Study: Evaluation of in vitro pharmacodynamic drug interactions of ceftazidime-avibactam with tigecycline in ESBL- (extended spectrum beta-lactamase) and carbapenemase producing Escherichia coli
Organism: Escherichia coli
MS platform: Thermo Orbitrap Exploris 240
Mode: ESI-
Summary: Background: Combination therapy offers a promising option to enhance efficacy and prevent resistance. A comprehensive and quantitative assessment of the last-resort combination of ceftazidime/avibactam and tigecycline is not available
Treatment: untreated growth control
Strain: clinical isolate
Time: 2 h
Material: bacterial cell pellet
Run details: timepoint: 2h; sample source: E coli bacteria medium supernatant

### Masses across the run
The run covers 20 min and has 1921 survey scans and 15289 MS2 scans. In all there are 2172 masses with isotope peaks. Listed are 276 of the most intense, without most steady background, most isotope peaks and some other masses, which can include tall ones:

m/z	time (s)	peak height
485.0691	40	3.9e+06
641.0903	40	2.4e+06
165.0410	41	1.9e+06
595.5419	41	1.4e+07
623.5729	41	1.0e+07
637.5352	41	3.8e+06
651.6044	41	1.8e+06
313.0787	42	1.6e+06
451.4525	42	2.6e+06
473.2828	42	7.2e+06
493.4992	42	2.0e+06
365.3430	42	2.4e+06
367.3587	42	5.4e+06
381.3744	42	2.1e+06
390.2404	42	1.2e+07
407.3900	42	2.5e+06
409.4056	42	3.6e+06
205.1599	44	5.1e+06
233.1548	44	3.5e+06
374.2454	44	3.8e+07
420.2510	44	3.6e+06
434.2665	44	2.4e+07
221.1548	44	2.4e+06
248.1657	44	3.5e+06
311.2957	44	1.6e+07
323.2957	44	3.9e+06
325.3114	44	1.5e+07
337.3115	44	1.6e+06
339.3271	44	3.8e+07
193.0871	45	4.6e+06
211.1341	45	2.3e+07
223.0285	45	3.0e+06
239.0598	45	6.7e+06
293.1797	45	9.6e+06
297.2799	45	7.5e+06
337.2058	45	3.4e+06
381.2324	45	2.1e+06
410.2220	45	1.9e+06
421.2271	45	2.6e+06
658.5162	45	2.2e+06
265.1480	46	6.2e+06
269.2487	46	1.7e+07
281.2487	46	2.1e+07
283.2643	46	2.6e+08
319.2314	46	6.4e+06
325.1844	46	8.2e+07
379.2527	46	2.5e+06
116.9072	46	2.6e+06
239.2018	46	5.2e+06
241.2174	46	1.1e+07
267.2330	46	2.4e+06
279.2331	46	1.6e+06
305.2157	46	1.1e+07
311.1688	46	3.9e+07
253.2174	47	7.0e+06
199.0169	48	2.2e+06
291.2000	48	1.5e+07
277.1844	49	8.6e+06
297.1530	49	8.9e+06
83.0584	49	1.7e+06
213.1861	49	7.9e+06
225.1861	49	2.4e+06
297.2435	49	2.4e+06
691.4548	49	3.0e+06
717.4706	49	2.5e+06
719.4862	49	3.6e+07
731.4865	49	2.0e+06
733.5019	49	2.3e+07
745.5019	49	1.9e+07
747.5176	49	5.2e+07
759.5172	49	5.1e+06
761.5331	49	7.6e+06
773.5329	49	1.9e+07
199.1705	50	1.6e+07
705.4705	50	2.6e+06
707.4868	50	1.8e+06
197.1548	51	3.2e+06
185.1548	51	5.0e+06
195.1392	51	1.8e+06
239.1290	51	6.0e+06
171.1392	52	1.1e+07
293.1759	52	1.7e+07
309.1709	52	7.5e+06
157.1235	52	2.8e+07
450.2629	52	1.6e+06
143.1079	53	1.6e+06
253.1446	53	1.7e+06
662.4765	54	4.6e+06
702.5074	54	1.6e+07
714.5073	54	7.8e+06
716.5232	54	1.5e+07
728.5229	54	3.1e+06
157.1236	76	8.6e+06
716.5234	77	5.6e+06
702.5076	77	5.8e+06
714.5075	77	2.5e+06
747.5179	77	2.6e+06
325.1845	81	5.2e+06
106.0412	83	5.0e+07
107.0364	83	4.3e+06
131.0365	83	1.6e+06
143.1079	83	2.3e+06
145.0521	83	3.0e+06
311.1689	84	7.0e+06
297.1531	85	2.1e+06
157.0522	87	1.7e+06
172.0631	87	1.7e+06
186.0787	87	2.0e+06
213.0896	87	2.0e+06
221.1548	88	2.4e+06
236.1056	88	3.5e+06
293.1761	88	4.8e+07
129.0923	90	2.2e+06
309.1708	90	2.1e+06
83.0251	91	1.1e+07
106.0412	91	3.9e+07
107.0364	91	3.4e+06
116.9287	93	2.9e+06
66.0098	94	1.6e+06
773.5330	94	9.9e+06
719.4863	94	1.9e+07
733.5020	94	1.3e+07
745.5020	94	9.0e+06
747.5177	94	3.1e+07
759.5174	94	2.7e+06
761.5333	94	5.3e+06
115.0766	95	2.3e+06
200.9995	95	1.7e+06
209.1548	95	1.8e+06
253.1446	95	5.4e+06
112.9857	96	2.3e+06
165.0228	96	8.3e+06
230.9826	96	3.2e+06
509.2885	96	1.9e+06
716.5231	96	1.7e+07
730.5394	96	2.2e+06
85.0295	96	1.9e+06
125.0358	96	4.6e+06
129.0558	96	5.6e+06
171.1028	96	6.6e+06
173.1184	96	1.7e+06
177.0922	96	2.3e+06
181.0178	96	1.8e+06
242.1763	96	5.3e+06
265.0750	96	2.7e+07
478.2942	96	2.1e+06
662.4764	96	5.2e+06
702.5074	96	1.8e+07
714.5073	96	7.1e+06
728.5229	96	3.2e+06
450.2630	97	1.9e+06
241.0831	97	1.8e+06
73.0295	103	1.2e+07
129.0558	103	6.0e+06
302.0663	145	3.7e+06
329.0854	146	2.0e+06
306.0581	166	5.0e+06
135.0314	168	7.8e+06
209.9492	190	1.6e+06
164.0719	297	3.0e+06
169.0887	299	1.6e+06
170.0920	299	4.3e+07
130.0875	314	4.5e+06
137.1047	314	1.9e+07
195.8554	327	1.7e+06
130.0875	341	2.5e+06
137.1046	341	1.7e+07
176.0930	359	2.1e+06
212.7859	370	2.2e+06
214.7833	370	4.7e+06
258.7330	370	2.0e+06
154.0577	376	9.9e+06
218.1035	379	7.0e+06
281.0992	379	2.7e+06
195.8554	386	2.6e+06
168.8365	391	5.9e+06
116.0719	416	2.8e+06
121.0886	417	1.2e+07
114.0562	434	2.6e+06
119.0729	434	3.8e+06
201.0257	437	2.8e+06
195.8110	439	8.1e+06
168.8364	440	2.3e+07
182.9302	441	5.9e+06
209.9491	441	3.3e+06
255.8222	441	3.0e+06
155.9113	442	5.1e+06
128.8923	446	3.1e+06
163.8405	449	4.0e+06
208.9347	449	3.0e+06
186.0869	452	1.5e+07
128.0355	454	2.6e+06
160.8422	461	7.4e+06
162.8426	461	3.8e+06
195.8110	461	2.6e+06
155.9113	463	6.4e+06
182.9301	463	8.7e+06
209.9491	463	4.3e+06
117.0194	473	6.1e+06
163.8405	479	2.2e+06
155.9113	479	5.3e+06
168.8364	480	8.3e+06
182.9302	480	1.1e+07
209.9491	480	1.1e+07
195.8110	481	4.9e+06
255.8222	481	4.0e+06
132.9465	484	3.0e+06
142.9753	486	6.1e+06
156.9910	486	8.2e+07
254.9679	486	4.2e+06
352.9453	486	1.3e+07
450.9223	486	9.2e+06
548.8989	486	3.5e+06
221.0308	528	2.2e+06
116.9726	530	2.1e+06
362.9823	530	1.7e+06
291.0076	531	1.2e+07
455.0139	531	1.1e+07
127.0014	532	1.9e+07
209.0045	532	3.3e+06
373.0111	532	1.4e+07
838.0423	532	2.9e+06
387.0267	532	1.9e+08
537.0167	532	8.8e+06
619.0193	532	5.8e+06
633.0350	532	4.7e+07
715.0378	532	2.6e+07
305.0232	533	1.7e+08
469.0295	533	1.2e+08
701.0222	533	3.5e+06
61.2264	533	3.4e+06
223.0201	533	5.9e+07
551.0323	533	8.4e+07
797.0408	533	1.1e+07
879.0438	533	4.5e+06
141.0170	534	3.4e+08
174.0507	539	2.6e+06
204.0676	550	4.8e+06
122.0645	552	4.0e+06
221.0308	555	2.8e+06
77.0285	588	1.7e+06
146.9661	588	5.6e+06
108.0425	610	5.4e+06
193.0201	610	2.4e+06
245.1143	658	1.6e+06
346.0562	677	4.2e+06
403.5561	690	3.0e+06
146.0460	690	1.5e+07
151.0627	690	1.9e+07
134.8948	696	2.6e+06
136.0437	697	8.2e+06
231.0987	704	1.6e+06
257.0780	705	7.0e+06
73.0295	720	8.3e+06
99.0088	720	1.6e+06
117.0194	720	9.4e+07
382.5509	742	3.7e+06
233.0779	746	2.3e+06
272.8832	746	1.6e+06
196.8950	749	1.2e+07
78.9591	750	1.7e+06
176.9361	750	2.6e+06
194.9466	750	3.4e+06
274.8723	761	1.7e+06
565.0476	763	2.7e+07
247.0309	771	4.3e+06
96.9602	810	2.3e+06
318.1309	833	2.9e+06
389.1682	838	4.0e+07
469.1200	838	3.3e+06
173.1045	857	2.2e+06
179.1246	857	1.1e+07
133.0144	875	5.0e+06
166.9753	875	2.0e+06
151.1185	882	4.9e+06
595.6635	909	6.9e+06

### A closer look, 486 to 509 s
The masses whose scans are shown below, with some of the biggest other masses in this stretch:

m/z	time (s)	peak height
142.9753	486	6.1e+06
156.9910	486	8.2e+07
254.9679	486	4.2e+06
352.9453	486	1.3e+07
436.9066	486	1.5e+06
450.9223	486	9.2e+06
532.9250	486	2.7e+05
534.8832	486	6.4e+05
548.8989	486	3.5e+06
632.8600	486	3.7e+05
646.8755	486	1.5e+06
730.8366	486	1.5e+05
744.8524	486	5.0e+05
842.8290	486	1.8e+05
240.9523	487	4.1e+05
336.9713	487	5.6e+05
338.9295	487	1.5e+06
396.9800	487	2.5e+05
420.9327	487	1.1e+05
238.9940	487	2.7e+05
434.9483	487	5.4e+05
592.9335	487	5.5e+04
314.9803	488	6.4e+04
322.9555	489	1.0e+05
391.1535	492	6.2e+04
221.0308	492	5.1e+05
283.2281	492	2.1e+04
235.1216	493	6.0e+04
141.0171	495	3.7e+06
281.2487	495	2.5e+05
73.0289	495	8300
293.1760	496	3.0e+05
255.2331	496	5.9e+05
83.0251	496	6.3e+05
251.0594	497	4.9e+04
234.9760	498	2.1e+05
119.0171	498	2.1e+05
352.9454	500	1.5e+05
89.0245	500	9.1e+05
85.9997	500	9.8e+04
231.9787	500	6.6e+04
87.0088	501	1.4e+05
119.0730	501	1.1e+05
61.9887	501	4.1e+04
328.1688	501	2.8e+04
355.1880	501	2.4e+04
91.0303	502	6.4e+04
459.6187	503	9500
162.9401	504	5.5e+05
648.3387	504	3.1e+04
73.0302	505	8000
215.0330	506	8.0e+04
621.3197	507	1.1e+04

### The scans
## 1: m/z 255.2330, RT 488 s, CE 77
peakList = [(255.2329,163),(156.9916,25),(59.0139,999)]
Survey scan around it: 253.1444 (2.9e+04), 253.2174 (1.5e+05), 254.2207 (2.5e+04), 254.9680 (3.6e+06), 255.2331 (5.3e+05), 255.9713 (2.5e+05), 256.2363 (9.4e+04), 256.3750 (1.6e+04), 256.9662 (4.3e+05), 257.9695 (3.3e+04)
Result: Likely formula C16H32O2 ([M-H]-, ion C16H31O2-). Confidence 0.94. Class: Fatty Acyls.
Fragment ions: 255.2329 = C16H31O2- precursor; 59.0139 = C2H3O2-

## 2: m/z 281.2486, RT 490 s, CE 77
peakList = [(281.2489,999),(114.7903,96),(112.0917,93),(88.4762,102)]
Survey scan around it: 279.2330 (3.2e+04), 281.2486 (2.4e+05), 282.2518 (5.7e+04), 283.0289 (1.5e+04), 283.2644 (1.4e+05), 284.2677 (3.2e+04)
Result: Ion formula C18H33O2-; adduct and structure open. A better scan would help confirm this.

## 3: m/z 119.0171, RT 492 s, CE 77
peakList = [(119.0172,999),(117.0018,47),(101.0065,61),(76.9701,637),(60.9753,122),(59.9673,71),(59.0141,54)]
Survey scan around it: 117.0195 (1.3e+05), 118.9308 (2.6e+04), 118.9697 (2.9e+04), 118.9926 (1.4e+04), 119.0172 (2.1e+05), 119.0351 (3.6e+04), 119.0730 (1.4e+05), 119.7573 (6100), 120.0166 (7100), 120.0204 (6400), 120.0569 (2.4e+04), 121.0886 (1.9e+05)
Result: Best ion formula, uncertain: C4H7O2S-. Confidence 0.51. Class: Sulfonyls. The spectrum may be mixed.
Fragment ions: 119.0172 = C4H7O2S- precursor; 101.0065 = C4H5OS- (H2O lost); 76.9701 = CHO2S- (C3H6 lost); 60.9753 = CHOS- (C3H6O lost); 59.0141 = C2H3O2- (C2H4S lost)

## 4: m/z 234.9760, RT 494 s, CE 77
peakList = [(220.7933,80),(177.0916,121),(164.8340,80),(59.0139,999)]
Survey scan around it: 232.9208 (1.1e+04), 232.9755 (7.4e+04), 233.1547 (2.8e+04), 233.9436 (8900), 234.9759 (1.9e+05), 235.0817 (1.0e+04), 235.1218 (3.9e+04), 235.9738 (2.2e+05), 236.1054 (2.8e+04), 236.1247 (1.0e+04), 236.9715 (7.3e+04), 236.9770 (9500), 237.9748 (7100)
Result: Reads as inorganic or metal-containing ion. A better scan would help confirm this. Confidence 0.78.

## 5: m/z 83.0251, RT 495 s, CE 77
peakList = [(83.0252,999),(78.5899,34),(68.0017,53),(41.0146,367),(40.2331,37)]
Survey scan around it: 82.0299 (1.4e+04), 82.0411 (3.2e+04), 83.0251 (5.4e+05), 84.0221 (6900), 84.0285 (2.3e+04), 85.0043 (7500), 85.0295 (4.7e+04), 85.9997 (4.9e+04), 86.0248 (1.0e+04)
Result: Likely formula C3H4N2O ([M-H]-, ion C3H3N2O-). Confidence 0.98.
Fragment ions: 83.0252 = C3H3N2O- precursor; 68.0017 = C2N2O-•
Candidates for C3H4N2O [M-H]-, with the chance of each: N-cyanoacetamide, CC(=O)NC#N, p=43%; something else, p=57%

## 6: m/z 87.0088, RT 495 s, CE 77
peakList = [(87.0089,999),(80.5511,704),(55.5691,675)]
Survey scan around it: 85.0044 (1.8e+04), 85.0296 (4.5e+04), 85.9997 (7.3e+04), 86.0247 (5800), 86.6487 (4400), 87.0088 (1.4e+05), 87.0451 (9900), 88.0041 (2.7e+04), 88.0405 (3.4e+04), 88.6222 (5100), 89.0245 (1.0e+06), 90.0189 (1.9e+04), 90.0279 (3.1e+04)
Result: Best ion formula, uncertain: C3H3O3-. A better scan would help confirm this. Some main peaks are unassigned, so the spectrum may be mixed.

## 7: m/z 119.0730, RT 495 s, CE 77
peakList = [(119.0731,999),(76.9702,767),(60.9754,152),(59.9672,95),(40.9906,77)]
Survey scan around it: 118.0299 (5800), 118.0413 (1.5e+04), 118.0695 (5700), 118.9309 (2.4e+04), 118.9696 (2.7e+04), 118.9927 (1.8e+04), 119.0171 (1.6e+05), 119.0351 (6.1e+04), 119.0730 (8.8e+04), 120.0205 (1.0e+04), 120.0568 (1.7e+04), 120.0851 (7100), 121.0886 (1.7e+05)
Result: Reads as inorganic or metal-containing ion. Confidence 0.80. The spectrum may be mixed.

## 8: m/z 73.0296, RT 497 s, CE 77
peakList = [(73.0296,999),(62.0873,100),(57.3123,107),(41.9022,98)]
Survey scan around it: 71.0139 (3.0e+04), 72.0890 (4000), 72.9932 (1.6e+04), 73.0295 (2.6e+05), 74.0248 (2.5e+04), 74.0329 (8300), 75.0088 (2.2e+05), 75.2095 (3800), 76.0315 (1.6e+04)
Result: Best ion formula, uncertain: C3H5O2-. A better scan would help confirm this.

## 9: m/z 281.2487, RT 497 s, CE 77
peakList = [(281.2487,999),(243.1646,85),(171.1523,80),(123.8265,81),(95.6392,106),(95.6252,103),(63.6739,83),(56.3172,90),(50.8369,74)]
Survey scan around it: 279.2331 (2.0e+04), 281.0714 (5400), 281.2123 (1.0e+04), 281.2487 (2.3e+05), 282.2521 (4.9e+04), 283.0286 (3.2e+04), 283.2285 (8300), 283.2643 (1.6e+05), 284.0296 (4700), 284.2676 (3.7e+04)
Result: Ion formula C18H33O2-; adduct and structure open. A better scan would help confirm this.

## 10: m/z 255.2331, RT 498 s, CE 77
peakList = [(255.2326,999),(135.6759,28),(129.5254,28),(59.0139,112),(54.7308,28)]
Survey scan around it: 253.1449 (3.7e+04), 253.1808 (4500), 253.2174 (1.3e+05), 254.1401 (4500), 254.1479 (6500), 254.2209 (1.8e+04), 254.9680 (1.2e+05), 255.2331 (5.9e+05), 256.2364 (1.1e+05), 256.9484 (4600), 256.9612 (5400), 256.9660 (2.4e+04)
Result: Ion formula C16H31O2-; adduct and structure open. A better scan would help confirm this. Confidence 0.98.
Fragment ions: 255.2326 = C16H31O2- precursor; 59.0139 = C2H3O2-
Candidates for C16H32O2 [M-H]-, with the chance of each: Tetradecyl acetate, CCCCCCCCCCCCCCOC(C)=O, p=24%; tetradecan-2-yl acetate, CCCCCCCCCCCCC(C)OC(C)=O, p=5%; tetradecan-6-yl acetate, CCCCCCCCC(CCCCC)OC(C)=O, p=4%; tetradecan-7-yl acetate, CCCCCCCC(CCCCCC)OC(C)=O, p=4%; something else, p=63%

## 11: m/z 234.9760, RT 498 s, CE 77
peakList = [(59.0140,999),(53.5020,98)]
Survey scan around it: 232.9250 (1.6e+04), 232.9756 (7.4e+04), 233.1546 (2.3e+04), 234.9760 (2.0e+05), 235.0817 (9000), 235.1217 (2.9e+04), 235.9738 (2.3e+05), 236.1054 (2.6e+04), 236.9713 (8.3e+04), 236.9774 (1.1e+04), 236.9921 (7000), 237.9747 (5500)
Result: Reads as inorganic or metal-containing ion. A better scan would help confirm this. Confidence 0.78.

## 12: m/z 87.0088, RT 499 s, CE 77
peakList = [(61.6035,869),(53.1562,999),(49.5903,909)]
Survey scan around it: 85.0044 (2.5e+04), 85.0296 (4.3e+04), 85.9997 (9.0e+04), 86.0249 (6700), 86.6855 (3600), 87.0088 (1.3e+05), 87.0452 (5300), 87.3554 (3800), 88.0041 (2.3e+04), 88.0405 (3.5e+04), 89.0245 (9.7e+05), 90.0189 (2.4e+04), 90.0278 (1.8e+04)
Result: Ion formula C3H3O3-; adduct and structure open. A better scan would help confirm this. Some main peaks are unassigned, so the spectrum may be mixed.

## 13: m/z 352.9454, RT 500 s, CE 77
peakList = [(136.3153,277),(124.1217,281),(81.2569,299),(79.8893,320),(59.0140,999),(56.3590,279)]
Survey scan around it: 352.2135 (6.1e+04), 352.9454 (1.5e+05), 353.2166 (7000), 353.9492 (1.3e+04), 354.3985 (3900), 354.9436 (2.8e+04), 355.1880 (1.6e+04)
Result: Best ion formula, uncertain: C9H5O13S-. Some main peaks are unassigned, so the spectrum may be mixed.

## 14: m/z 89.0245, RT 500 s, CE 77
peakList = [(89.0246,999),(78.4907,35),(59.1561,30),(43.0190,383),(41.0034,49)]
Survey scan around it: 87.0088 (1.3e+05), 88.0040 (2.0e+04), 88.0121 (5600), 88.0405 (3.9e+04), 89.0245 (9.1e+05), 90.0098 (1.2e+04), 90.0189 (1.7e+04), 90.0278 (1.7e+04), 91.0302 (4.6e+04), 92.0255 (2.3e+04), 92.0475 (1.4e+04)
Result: Ion formula C3H5O3-; adduct and structure open. Confidence 1.00.
Fragment ions: 89.0246 = C3H5O3- precursor; 43.0190 = C2H3O- (CH2O2 lost); 41.0034 = C2HO- (CH4O2 lost)

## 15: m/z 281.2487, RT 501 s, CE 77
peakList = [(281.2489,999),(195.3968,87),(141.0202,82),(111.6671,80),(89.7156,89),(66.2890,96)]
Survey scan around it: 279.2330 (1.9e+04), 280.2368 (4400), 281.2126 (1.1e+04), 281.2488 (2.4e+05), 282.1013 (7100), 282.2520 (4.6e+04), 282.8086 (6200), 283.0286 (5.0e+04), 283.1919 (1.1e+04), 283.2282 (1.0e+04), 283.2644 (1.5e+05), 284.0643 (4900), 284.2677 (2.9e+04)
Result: Ion formula C18H33O2-; adduct and structure open. A better scan would help confirm this.

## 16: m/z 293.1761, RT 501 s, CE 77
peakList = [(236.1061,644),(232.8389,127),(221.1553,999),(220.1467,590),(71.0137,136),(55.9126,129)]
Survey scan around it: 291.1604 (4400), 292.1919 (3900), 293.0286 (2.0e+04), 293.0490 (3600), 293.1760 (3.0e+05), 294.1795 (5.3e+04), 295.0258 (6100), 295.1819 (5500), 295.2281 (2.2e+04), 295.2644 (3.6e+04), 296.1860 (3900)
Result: Formula only (level 4): ion C17H25O4-; adduct uncertain.
Fragment ions: 236.1061 = C13H16O4-•; 221.1553 = C14H21O2- (C3H4O2 lost); 220.1467 = C14H20O2-•; 71.0137 = C3H3O2-

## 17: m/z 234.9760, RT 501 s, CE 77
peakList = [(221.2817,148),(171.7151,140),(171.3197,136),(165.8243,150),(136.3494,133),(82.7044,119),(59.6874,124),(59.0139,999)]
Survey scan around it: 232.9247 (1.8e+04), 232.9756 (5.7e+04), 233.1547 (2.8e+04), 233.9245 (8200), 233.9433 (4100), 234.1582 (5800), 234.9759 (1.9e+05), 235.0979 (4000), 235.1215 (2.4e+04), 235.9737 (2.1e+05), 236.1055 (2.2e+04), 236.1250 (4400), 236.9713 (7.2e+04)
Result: Reads as inorganic or metal-containing ion. A better scan would help confirm this. Confidence 0.78.

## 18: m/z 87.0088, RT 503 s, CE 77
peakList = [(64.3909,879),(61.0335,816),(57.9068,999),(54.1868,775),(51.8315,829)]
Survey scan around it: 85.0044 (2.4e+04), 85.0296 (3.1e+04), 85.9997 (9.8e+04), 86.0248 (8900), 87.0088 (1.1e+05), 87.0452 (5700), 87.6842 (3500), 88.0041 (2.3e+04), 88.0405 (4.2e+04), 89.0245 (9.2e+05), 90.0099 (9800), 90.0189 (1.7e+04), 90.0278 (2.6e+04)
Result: Ion formula C3H3O3-; adduct and structure open. A better scan would help confirm this. Some main peaks are unassigned, so the spectrum may be mixed.

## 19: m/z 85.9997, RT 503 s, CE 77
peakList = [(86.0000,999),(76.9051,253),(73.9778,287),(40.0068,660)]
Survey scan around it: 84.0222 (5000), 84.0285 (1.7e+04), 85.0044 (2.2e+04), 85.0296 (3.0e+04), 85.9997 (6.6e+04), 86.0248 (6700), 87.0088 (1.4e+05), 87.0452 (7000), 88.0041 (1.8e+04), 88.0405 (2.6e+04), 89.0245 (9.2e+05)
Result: Best ion formula, uncertain: CN3O2-.

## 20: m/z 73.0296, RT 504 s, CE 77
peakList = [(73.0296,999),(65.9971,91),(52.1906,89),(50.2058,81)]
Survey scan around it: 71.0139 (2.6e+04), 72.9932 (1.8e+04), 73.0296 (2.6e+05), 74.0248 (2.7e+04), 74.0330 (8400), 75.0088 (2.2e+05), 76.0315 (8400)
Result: Ion formula C3H5O2-; adduct and structure open. A better scan would help confirm this.

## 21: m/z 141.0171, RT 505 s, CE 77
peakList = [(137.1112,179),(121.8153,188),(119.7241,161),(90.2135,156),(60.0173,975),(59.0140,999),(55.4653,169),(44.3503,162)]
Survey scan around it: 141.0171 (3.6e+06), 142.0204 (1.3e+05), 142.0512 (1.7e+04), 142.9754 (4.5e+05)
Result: Best ion formula, uncertain: C4H6NaO4-. Another ion of the same compound would help confirm this. Some main peaks are unassigned, so the spectrum may be mixed.

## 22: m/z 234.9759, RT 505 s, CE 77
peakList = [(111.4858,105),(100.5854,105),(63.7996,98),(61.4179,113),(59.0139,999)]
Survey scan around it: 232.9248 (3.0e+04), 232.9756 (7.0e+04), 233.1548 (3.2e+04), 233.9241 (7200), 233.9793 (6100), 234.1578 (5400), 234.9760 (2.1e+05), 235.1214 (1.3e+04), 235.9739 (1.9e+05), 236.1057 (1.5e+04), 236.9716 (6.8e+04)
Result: Reads as inorganic or metal-containing ion. A better scan would help confirm this. Confidence 0.78.

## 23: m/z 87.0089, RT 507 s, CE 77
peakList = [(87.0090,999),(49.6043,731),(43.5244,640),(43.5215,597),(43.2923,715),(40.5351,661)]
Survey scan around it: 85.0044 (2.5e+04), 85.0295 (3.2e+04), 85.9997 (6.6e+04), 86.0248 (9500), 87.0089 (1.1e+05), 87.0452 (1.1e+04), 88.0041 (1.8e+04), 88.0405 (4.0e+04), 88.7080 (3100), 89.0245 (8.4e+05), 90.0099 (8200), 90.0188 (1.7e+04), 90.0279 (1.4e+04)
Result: Best ion formula, uncertain: C3H3O3-. A better scan would help confirm this. Some main peaks are unassigned, so the spectrum may be mixed.

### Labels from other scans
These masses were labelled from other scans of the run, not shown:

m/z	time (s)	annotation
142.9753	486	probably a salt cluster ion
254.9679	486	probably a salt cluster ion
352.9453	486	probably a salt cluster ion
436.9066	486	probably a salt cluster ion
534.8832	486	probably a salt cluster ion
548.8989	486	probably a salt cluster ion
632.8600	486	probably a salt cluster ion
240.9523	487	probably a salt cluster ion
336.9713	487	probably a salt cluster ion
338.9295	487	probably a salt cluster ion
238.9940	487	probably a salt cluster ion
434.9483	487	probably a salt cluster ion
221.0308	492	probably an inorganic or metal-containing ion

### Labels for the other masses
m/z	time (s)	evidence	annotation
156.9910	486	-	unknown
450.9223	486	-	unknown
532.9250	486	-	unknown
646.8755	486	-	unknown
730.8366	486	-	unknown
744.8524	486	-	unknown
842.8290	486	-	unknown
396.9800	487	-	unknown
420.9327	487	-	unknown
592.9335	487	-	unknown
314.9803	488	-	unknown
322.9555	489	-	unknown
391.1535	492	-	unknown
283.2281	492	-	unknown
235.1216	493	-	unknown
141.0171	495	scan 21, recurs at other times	tentatively C4H6NaO4- (the spectrum may be mixed) (perhaps background, or a peak's tail)
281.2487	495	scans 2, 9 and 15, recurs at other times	probably C18H33O2- (perhaps background, or a peak's tail)
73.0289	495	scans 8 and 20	tentatively C3H5O2-
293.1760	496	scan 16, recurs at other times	C17H25O4- (perhaps background, or a peak's tail)
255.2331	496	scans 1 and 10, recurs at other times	probably C16H32O2 [M-H]- (perhaps background, or a peak's tail)
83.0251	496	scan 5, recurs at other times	probably C3H4N2O [M-H]- (perhaps background, or a peak's tail)
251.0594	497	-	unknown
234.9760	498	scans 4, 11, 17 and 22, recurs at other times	probably an inorganic or metal-containing ion (perhaps background, or a peak's tail)
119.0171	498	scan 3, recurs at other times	tentatively C4H7O2S- (the spectrum may be mixed) (perhaps background, or a peak's tail)
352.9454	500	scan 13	tentatively C9H5O13S- (the spectrum may be mixed)
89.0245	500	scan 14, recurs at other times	C3H5O3- (perhaps background, or a peak's tail)
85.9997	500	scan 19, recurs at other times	tentatively CN3O2- (perhaps background, or a peak's tail)
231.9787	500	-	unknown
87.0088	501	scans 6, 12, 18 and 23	tentatively C3H3O3- (the spectrum may be mixed)
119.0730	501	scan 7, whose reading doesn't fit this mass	unknown
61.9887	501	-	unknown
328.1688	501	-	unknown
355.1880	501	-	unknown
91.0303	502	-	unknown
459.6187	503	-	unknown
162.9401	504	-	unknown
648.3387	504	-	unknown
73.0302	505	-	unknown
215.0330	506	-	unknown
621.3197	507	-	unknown